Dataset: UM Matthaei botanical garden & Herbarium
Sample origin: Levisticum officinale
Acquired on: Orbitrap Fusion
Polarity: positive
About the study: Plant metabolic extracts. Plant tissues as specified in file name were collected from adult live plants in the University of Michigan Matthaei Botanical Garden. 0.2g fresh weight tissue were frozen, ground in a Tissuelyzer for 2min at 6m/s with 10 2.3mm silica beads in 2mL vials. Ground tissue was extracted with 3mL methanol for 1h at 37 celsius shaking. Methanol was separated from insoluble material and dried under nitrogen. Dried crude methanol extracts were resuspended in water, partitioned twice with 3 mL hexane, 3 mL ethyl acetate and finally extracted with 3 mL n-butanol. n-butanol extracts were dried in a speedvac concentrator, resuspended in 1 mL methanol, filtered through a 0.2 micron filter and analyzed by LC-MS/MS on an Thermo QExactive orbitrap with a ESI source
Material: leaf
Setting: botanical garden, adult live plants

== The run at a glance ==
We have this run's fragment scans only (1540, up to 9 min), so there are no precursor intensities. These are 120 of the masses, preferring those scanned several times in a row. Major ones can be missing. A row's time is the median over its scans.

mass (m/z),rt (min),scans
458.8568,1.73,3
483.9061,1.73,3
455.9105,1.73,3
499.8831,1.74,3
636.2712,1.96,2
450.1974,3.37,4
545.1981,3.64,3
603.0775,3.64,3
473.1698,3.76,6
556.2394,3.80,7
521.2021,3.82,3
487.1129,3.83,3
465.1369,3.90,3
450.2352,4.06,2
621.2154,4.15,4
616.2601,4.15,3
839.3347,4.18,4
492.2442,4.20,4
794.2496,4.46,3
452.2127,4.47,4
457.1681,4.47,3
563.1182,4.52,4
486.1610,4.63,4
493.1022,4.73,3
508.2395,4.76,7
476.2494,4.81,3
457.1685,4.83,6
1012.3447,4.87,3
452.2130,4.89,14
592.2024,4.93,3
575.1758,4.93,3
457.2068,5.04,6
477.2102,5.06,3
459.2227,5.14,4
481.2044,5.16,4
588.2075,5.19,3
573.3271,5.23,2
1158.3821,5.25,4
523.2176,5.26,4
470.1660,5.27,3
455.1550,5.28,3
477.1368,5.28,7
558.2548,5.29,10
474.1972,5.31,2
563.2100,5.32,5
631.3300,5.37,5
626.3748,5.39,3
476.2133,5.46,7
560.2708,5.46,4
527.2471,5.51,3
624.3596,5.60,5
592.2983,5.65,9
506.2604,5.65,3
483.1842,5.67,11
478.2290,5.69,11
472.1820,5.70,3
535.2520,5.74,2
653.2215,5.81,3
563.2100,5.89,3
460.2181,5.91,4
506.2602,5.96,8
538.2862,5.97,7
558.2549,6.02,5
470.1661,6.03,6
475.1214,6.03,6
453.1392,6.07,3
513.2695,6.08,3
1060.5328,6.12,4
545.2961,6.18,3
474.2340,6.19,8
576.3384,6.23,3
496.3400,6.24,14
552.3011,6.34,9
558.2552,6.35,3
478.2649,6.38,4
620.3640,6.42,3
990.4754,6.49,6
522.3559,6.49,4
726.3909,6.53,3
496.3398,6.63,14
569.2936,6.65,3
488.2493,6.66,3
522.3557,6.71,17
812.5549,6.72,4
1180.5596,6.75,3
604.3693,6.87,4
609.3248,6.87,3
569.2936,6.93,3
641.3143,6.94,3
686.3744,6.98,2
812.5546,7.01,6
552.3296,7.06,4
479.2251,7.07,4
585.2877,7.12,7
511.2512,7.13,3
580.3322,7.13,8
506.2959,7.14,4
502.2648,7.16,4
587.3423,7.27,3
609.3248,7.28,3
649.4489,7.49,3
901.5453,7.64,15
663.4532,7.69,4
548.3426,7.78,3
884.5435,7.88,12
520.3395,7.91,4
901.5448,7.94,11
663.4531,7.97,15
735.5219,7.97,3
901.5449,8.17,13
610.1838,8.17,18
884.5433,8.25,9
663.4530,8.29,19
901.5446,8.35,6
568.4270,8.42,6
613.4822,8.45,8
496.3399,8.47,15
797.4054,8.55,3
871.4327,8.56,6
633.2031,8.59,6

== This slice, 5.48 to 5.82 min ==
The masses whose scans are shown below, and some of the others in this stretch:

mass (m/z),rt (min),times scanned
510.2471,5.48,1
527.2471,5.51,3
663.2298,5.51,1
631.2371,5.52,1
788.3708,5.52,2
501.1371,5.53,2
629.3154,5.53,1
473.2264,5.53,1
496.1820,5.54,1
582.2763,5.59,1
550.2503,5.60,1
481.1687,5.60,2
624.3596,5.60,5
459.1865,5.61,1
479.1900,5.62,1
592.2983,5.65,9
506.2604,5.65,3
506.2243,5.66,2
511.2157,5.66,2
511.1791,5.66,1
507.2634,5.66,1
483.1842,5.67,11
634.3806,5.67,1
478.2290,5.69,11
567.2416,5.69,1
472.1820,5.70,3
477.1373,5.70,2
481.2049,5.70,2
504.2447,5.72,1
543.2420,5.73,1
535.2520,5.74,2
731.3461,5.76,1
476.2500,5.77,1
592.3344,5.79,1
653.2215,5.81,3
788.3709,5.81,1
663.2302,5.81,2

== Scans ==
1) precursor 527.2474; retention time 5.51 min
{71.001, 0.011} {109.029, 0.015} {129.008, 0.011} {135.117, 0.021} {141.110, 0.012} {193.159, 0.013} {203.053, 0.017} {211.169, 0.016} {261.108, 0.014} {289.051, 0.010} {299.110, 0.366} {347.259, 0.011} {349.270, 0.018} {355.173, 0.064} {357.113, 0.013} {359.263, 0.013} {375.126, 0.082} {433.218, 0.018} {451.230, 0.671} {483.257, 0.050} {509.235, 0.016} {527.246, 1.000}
Best ion formula, uncertain: C24H40NaO11+. A better scan would help confirm this.
Fragment ions: 299.110 = C12H20NaO7+ | 355.173 = C16H28NaO7+ | 375.126 = C14H24NaO10+ | 451.230 = C22H36NaO8+ (C2H4O3 lost) | 483.257 = C23H40NaO9+ (CO2 lost) | 527.246 = C24H40NaO11+ precursor

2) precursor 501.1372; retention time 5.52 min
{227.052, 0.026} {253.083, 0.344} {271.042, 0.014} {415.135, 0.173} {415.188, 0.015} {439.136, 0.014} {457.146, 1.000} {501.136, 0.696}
Likely formula C23H26O11 ([M+Na]+, ion C23H26NaO11+).
Fragment ions: 253.083 = C14H14NaO3+ | 457.146 = C22H26NaO9+ (CO2 lost) | 501.136 = C23H26NaO11+ precursor

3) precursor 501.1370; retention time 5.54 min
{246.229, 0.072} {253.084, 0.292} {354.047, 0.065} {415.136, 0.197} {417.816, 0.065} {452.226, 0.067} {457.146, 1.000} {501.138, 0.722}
Likely formula C23H26O11 ([M+Na]+, ion C23H26NaO11+).
Fragment ions: 253.084 = C14H14NaO3+ | 415.136 = C20H24NaO8+ (C3H2O3 lost) | 457.146 = C22H26NaO9+ (CO2 lost) | 501.138 = C23H26NaO11+ precursor

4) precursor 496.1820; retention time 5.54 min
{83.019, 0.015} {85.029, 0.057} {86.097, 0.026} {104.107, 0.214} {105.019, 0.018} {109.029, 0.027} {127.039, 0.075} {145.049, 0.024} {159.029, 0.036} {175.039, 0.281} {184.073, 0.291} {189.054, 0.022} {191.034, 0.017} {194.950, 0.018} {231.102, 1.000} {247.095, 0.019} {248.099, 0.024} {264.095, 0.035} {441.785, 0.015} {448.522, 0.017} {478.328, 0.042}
Elutes with scan 2, and the two masses fit one molecule, C23H26O11, as [M+Na]+ there and [M+NH4]+ here. So this ion is probably C23H30NO11+.
Fragment ions: 85.029 = C4H5O2+ | 127.039 = C6H7O3+ | 175.039 = C10H7O3+ | 231.102 = C14H15O3+

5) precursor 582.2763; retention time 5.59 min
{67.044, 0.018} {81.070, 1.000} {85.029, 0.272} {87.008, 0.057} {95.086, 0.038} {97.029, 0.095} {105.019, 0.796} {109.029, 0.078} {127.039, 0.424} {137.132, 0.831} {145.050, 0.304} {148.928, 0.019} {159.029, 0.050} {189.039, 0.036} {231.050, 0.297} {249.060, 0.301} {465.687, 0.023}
Likely formula C25H40O14 ([M+NH4]+, ion C25H44NO14+).
Fragment ions: 81.070 = C6H9+ | 85.029 = C4H5O2+ | 87.008 = C3H3O3+ | 97.029 = C5H5O2+ | 105.019 = C3H5O4+ | 109.029 = C6H5O2+ | 127.039 = C6H7O3+ | 137.132 = C10H17+ | 145.050 = C6H9O4+ | 159.029 = C6H7O5+ | 231.050 = C9H11O7+ | 249.060 = C9H13O8+

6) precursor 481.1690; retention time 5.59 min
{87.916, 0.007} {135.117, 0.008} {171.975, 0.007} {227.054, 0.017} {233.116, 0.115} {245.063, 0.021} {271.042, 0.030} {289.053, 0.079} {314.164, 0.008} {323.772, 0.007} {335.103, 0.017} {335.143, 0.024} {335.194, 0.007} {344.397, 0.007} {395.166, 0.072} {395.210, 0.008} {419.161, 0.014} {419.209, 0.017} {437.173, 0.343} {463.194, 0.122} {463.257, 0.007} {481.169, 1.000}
Likely formula C21H30O11 ([M+Na]+, ion C21H30NaO11+).

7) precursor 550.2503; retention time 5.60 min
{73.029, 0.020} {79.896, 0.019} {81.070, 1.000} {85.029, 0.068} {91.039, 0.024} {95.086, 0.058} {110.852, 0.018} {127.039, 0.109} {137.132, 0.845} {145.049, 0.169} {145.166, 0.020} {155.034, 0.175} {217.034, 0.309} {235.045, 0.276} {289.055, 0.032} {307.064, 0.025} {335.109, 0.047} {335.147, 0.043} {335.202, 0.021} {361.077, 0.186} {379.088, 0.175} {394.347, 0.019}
Likely formula C24H36O13 ([M+NH4]+, ion C24H40NO13+). A better scan would help confirm this.
Fragment ions: 81.070 = C6H9+ | 85.029 = C4H5O2+ | 95.086 = C7H11+ | 127.039 = C6H7O3+ | 137.132 = C10H17+ | 145.049 = C6H9O4+ | 155.034 = C7H7O4+ | 217.034 = C8H9O7+ | 235.045 = C8H11O8+ | 361.077 = C14H17O11+ | 379.088 = C14H19O12+

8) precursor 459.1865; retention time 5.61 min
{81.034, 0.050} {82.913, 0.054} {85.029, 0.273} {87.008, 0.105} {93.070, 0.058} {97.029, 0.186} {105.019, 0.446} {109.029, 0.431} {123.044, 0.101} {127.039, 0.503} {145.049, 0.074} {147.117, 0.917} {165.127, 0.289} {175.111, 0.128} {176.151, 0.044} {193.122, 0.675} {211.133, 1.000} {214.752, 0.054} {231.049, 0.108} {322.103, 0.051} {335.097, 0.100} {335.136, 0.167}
Comes out with scan 6, and the two masses fit one molecule, C21H30O11, as [M+Na]+ there and [M+H]+ here. The ion is then C21H31O11+.
Fragment ions: 81.034 = C5H5O+ | 85.029 = C4H5O2+ | 87.008 = C3H3O3+ | 93.070 = C7H9+ | 97.029 = C5H5O2+ | 105.019 = C3H5O4+ | 109.029 = C6H5O2+ | 123.044 = C7H7O2+ | 127.039 = C6H7O3+ | 145.049 = C6H9O4+ | 147.117 = C11H15+ | 165.127 = C11H17O+ | 175.111 = C12H15O+ | 193.122 = C12H17O2+ | 211.133 = C12H19O3+ | 231.049 = C9H11O7+ | 335.097 = C13H19O10+

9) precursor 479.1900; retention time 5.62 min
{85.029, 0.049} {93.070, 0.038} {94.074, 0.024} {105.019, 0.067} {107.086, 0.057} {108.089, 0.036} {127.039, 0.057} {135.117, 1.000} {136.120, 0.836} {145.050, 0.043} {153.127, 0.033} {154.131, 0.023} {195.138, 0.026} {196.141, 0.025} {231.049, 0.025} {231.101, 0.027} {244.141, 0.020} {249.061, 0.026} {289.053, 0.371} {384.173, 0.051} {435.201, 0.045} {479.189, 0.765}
Best ion formula, uncertain: C22H32NaO10+. A better scan would help confirm this.
Fragment ions: 85.029 = C4H5O2+ | 105.019 = C3H5O4+ | 107.086 = C8H11+ | 127.039 = C6H7O3+ | 135.117 = C10H15+ | 145.050 = C6H9O4+ | 289.053 = C9H14NaO9+ | 435.201 = C21H32NaO8+ (CO2 lost) | 479.189 = C22H32NaO10+ precursor

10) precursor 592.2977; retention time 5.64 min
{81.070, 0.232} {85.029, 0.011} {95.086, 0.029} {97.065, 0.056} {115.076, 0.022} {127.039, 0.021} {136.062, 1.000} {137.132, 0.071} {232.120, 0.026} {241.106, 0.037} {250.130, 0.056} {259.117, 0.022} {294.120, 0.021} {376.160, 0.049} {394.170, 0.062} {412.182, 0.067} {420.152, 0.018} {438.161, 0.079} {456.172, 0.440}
Best ion formula, uncertain: C27H46NO13+. A better scan would help confirm this.

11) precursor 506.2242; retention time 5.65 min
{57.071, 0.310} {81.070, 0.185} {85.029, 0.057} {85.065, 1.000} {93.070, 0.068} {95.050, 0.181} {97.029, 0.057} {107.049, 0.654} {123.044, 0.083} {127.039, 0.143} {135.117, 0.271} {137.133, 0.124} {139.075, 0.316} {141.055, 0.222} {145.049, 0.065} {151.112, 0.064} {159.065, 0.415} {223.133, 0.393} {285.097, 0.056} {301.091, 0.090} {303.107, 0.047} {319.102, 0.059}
Best ion formula, uncertain: C22H36NO12+. This ion alone may not settle the call.
Fragment ions: 57.071 = C4H9+ | 81.070 = C6H9+ | 85.029 = C4H5O2+ | 85.065 = C5H9O+ | 93.070 = C7H9+ | 95.050 = C6H7O+ | 97.029 = C5H5O2+ | 107.049 = C7H7O+ | 123.044 = C7H7O2+ | 127.039 = C6H7O3+ | 135.117 = C10H15+ | 137.133 = C10H17+ | 139.075 = C8H11O2+ | 141.055 = C7H9O3+ | 145.049 = C6H9O4+ | 151.112 = C10H15O+ | 159.065 = C7H11O4+ | 223.133 = C13H19O3+ | 285.097 = C13H17O7+ | 301.091 = C13H17O8+ | 303.107 = C13H19O8+ | 319.102 = C13H19O9+

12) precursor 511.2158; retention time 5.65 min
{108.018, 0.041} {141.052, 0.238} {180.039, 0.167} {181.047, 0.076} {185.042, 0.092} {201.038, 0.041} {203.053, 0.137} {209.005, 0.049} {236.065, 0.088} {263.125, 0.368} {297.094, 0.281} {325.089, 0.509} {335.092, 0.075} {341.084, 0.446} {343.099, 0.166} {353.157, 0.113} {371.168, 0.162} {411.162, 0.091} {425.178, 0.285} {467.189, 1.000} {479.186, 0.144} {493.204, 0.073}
Likely formula C23H36O11 ([M+Na]+, ion C23H36NaO11+). This ion alone may not settle the call.
Fragment ions: 141.052 = C5H10NaO3+ | 181.047 = C7H10NaO4+ | 185.042 = C6H10NaO5+ | 201.038 = C6H10NaO6+ | 203.053 = C6H12NaO6+ | 209.005 = C7H6NaO6+ | 263.125 = C13H20NaO4+ | 297.094 = C12H18NaO7+ | 325.089 = C13H18NaO8+ | 341.084 = C13H18NaO9+ | 343.099 = C13H20NaO9+ | 353.157 = C16H26NaO7+ | 371.168 = C16H28NaO8+ | 411.162 = C18H28NaO9+ | 425.178 = C19H30NaO9+ (C4H6O2 lost) | 467.189 = C21H32NaO10+ (C2H4O lost) | 493.204 = C23H34NaO10+ (H2O lost)

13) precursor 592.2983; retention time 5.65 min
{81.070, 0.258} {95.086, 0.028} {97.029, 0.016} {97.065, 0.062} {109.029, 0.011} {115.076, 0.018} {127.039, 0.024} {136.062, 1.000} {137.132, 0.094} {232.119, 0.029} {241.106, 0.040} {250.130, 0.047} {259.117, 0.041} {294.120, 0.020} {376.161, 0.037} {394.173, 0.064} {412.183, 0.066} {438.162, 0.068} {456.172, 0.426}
By mass alone: 137.132 C10H17+, 136.062 C5H6N5+, 97.065 C6H9O+, 81.070 C6H9+. Commonly read as 136.062 (protonated adenine), though other structures fit. Formula candidates: C28H42N5O9+, score 0.09. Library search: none.

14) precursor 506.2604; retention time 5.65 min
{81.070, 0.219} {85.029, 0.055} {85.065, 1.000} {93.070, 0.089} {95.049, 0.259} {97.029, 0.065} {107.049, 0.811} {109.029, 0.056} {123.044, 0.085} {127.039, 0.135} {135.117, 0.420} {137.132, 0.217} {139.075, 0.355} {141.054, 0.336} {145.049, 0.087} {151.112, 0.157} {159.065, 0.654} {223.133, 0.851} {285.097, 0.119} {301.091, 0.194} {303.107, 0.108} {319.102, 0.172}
Elutes with scan 12, and the two masses fit one molecule, C23H36O11, as [M+Na]+ there and [M+NH4]+ here. So this ion is probably C23H40NO11+.
Fragment ions: 81.070 = C6H9+ | 85.029 = C4H5O2+ | 85.065 = C5H9O+ | 93.070 = C7H9+ | 95.049 = C6H7O+ | 97.029 = C5H5O2+ | 107.049 = C7H7O+ | 109.029 = C6H5O2+ | 123.044 = C7H7O2+ | 127.039 = C6H7O3+ | 135.117 = C10H15+ | 137.132 = C10H17+ | 139.075 = C8H11O2+ | 141.054 = C7H9O3+ | 145.049 = C6H9O4+ | 151.112 = C10H15O+ | 159.065 = C7H11O4+ | 223.133 = C13H19O3+ | 285.097 = C13H17O7+ | 301.091 = C13H17O8+ | 303.107 = C13H19O8+ | 319.102 = C13H19O9+

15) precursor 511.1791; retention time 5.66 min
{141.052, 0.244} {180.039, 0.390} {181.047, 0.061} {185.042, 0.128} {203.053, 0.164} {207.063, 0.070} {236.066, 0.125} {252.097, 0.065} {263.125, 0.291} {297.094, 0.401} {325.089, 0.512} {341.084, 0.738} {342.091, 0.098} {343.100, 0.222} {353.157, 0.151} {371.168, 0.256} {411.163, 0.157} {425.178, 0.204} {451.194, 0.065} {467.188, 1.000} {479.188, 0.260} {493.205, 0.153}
Best ion formula, uncertain: C22H32NaO12+.
Fragment ions: 141.052 = C5H10NaO3+ | 181.047 = C7H10NaO4+ | 185.042 = C6H10NaO5+ | 203.053 = C6H12NaO6+ | 207.063 = C9H12NaO4+ | 236.066 = C10H13NaO5+• | 263.125 = C13H20NaO4+ | 297.094 = C12H18NaO7+ | 325.089 = C13H18NaO8+ | 341.084 = C13H18NaO9+ | 343.100 = C13H20NaO9+ | 353.157 = C16H26NaO7+ | 371.168 = C16H28NaO8+ | 411.163 = C18H28NaO9+ | 425.178 = C19H30NaO9+ (C3H2O3 lost) | 467.188 = C21H32NaO10+ (CO2 lost)

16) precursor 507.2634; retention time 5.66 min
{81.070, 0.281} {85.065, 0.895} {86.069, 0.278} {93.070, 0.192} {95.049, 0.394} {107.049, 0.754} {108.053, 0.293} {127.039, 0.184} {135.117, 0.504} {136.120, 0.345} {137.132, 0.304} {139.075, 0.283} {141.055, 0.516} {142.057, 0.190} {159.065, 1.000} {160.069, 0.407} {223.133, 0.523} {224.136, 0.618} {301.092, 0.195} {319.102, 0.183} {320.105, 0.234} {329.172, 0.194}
Likely formula C23H36O11 ([M+NH4]+, ion C23H40NO11+). The selected precursor is its M+1 isotope peak.

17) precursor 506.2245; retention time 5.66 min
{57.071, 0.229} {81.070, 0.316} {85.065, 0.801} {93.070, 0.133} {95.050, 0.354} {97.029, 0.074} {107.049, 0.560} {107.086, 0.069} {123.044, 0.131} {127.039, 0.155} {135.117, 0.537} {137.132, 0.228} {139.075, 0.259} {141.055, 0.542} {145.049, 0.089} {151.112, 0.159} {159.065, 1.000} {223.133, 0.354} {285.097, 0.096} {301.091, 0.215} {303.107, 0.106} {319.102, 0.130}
Best ion formula, uncertain: C22H36NO12+. This ion alone may not settle the call.
Fragment ions: 57.071 = C4H9+ | 81.070 = C6H9+ | 85.065 = C5H9O+ | 93.070 = C7H9+ | 95.050 = C6H7O+ | 97.029 = C5H5O2+ | 107.049 = C7H7O+ | 107.086 = C8H11+ | 123.044 = C7H7O2+ | 127.039 = C6H7O3+ | 135.117 = C10H15+ | 137.132 = C10H17+ | 139.075 = C8H11O2+ | 141.055 = C7H9O3+ | 145.049 = C6H9O4+ | 151.112 = C10H15O+ | 159.065 = C7H11O4+ | 223.133 = C13H19O3+ | 285.097 = C13H17O7+ | 301.091 = C13H17O8+ | 303.107 = C13H19O8+ | 319.102 = C13H19O9+

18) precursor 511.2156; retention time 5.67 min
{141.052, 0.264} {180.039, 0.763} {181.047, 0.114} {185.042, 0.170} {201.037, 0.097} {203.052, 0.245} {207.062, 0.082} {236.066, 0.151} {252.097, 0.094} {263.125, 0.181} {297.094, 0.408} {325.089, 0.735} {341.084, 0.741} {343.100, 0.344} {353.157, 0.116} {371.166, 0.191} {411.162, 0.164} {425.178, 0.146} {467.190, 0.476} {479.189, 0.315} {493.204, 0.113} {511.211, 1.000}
Mass differences fit CH4O to 479.189. Formula candidates: C23H36NaO11+, score 0.42. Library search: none.

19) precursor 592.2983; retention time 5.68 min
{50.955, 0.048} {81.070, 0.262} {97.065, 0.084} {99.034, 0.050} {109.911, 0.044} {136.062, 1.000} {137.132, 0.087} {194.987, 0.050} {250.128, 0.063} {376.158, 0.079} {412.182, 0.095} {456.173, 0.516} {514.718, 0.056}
By mass alone: 137.132 C10H17+, 136.062 C5H6N5+, 97.065 C6H9O+, 81.070 C6H9+. Commonly read as 136.062 (protonated adenine), though other structures fit. No confident formula. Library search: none.

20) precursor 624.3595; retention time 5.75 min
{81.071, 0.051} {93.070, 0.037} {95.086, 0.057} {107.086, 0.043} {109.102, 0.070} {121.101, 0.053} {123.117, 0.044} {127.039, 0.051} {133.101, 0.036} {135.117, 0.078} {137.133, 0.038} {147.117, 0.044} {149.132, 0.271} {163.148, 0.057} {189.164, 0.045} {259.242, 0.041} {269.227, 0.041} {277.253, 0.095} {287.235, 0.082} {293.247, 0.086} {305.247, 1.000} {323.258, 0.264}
Best ion formula, uncertain: C27H55NNaO13+. This ion alone may not settle the call.
Fragment ions: 81.071 = C6H9+ | 95.086 = C7H11+ | 107.086 = C8H11+ | 109.102 = C8H13+ | 121.101 = C9H13+ | 123.117 = C9H15+ | 127.039 = C6H7O3+ | 135.117 = C10H15+ | 147.117 = C11H15+ | 149.132 = C11H17+ | 163.148 = C12H19+ | 189.164 = C14H21+ | 259.242 = C19H31+ | 269.227 = C20H29+ | 277.253 = C19H33O+ | 293.247 = C19H33O2+ | 305.247 = C20H33O2+ | 323.258 = C20H35O3+

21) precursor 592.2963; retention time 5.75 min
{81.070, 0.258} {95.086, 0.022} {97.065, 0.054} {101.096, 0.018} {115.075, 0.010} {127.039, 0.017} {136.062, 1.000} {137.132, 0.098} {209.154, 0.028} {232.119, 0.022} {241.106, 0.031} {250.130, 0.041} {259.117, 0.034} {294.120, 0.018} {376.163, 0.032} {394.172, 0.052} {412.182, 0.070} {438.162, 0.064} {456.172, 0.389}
By mass alone: 137.132 C10H17+, 136.062 C5H6N5+, 97.065 C6H9O+, 81.070 C6H9+. Commonly read as 136.062 (protonated adenine), though other structures fit. No confident formula. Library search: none.

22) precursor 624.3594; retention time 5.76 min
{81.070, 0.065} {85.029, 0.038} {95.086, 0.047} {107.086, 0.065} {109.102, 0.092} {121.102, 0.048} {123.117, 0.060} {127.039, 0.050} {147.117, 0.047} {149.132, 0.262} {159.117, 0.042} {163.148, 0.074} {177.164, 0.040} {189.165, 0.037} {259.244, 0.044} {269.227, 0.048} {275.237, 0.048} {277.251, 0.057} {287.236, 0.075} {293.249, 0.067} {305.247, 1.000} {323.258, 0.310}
Best ion formula, uncertain: C27H55NNaO13+. This ion alone may not settle the call.
Fragment ions: 81.070 = C6H9+ | 95.086 = C7H11+ | 107.086 = C8H11+ | 109.102 = C8H13+ | 121.102 = C9H13+ | 123.117 = C9H15+ | 127.039 = C6H7O3+ | 147.117 = C11H15+ | 149.132 = C11H17+ | 159.117 = C12H15+ | 163.148 = C12H19+ | 269.227 = C20H29+ | 275.237 = C19H31O+ | 277.251 = C17H34NaO+ | 293.249 = C19H33O2+ | 305.247 = C20H33O2+ | 323.258 = C20H35O3+

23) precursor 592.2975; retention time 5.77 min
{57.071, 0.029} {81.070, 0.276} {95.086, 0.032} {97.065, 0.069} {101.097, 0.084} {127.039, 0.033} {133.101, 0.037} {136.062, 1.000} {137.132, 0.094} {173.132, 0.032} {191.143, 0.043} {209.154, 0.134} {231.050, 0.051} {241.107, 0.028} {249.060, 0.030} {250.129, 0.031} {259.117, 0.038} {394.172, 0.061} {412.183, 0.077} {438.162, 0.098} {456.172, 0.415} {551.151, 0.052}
By mass alone: 137.132 C10H17+, 136.062 C5H6N5+, 101.097 C6H13O+, 97.065 C6H9O+, 81.070 C6H9+. Commonly read as 136.062 (protonated adenine), though other structures fit. No confident formula. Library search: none.

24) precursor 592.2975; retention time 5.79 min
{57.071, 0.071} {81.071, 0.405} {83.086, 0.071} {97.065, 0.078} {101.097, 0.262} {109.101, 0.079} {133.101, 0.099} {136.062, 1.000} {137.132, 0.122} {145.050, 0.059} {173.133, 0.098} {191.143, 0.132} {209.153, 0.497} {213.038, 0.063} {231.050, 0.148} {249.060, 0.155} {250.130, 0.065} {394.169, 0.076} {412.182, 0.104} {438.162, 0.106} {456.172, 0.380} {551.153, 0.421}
By mass alone: 173.133 C13H17+, 145.050 C6H9O4+, 137.132 C10H17+, 136.062 C5H6N5+, 133.101 C10H13+, 109.101 C8H13+, 101.097 C6H13O+, 97.065 C6H9O+, 83.086 C6H11+, 81.071 C6H9+. Commonly read as 136.062 (protonated adenine), though other structures fit. No confident formula. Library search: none.

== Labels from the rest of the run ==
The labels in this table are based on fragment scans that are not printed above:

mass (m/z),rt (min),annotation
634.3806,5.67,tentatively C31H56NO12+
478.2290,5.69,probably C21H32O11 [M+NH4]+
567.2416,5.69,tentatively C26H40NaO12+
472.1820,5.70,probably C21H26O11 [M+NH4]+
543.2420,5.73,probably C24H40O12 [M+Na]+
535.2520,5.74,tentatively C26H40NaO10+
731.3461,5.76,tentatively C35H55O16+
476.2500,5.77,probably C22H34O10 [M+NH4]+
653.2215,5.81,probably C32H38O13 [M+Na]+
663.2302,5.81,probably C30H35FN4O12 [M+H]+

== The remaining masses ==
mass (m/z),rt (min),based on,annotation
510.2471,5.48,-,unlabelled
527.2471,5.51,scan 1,tentatively C24H40NaO11+
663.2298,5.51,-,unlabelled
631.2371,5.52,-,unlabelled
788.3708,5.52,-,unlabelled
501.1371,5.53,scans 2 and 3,probably C23H26O11 [M+Na]+
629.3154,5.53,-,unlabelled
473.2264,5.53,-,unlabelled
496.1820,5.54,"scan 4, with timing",probably [M+NH4]+ of the molecule that gives 501.1371 (C23H26O11)
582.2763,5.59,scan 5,probably C25H40O14 [M+NH4]+
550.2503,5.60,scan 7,probably C24H36O13 [M+NH4]+
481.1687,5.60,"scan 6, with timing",probably [M+Na]+ of the molecule that gives 459.1865 (C21H30O11)
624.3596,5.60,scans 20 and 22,tentatively C27H55NNaO13+
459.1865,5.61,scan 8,probably C21H30O11 [M+H]+
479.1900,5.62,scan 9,tentatively C22H32NaO10+
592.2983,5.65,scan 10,tentatively C27H46NO13+
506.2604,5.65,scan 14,probably C23H36O11 [M+NH4]+
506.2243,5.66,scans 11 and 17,tentatively C22H36NO12+
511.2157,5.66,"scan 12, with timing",probably [M+Na]+ of the molecule that gives 506.2604 (C23H36O11)
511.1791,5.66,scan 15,tentatively C22H32NaO12+
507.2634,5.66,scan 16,perhaps an isotope peak of C23H40NO11+
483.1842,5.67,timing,probably [M+Na]+ of the molecule that gives 478.2290 (C21H32O11)
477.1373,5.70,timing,probably [M+Na]+ of the molecule that gives 472.1820 (C21H26O11)
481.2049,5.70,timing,probably [M+Na]+ of the molecule that gives 476.2500 (C22H34O10)
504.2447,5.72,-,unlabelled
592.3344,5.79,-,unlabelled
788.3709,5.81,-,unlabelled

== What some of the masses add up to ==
- At 5.53 min, 2 masses probably come from one molecule, C23H26O11: 501.1371 [M+Na]+ and 496.1820 [M+NH4]+.
- At 5.61 min, 2 masses probably come from one molecule, C21H30O11: 459.1865 [M+H]+ and 481.1687 [M+Na]+.
- At 5.65 min, 2 masses probably come from one molecule, C23H36O11: 506.2604 [M+NH4]+ and 511.2157 [M+Na]+.
- At 5.69 min, 2 masses probably come from one molecule, C21H32O11: 478.2290 [M+NH4]+ and 483.1842 [M+Na]+.
- At 5.70 min, 2 masses probably come from one molecule, C21H26O11: 472.1820 [M+NH4]+ and 477.1373 [M+Na]+.
- At 5.77 min, 2 masses probably come from one molecule, C22H34O10: 476.2500 [M+NH4]+ and 481.2049 [M+Na]+.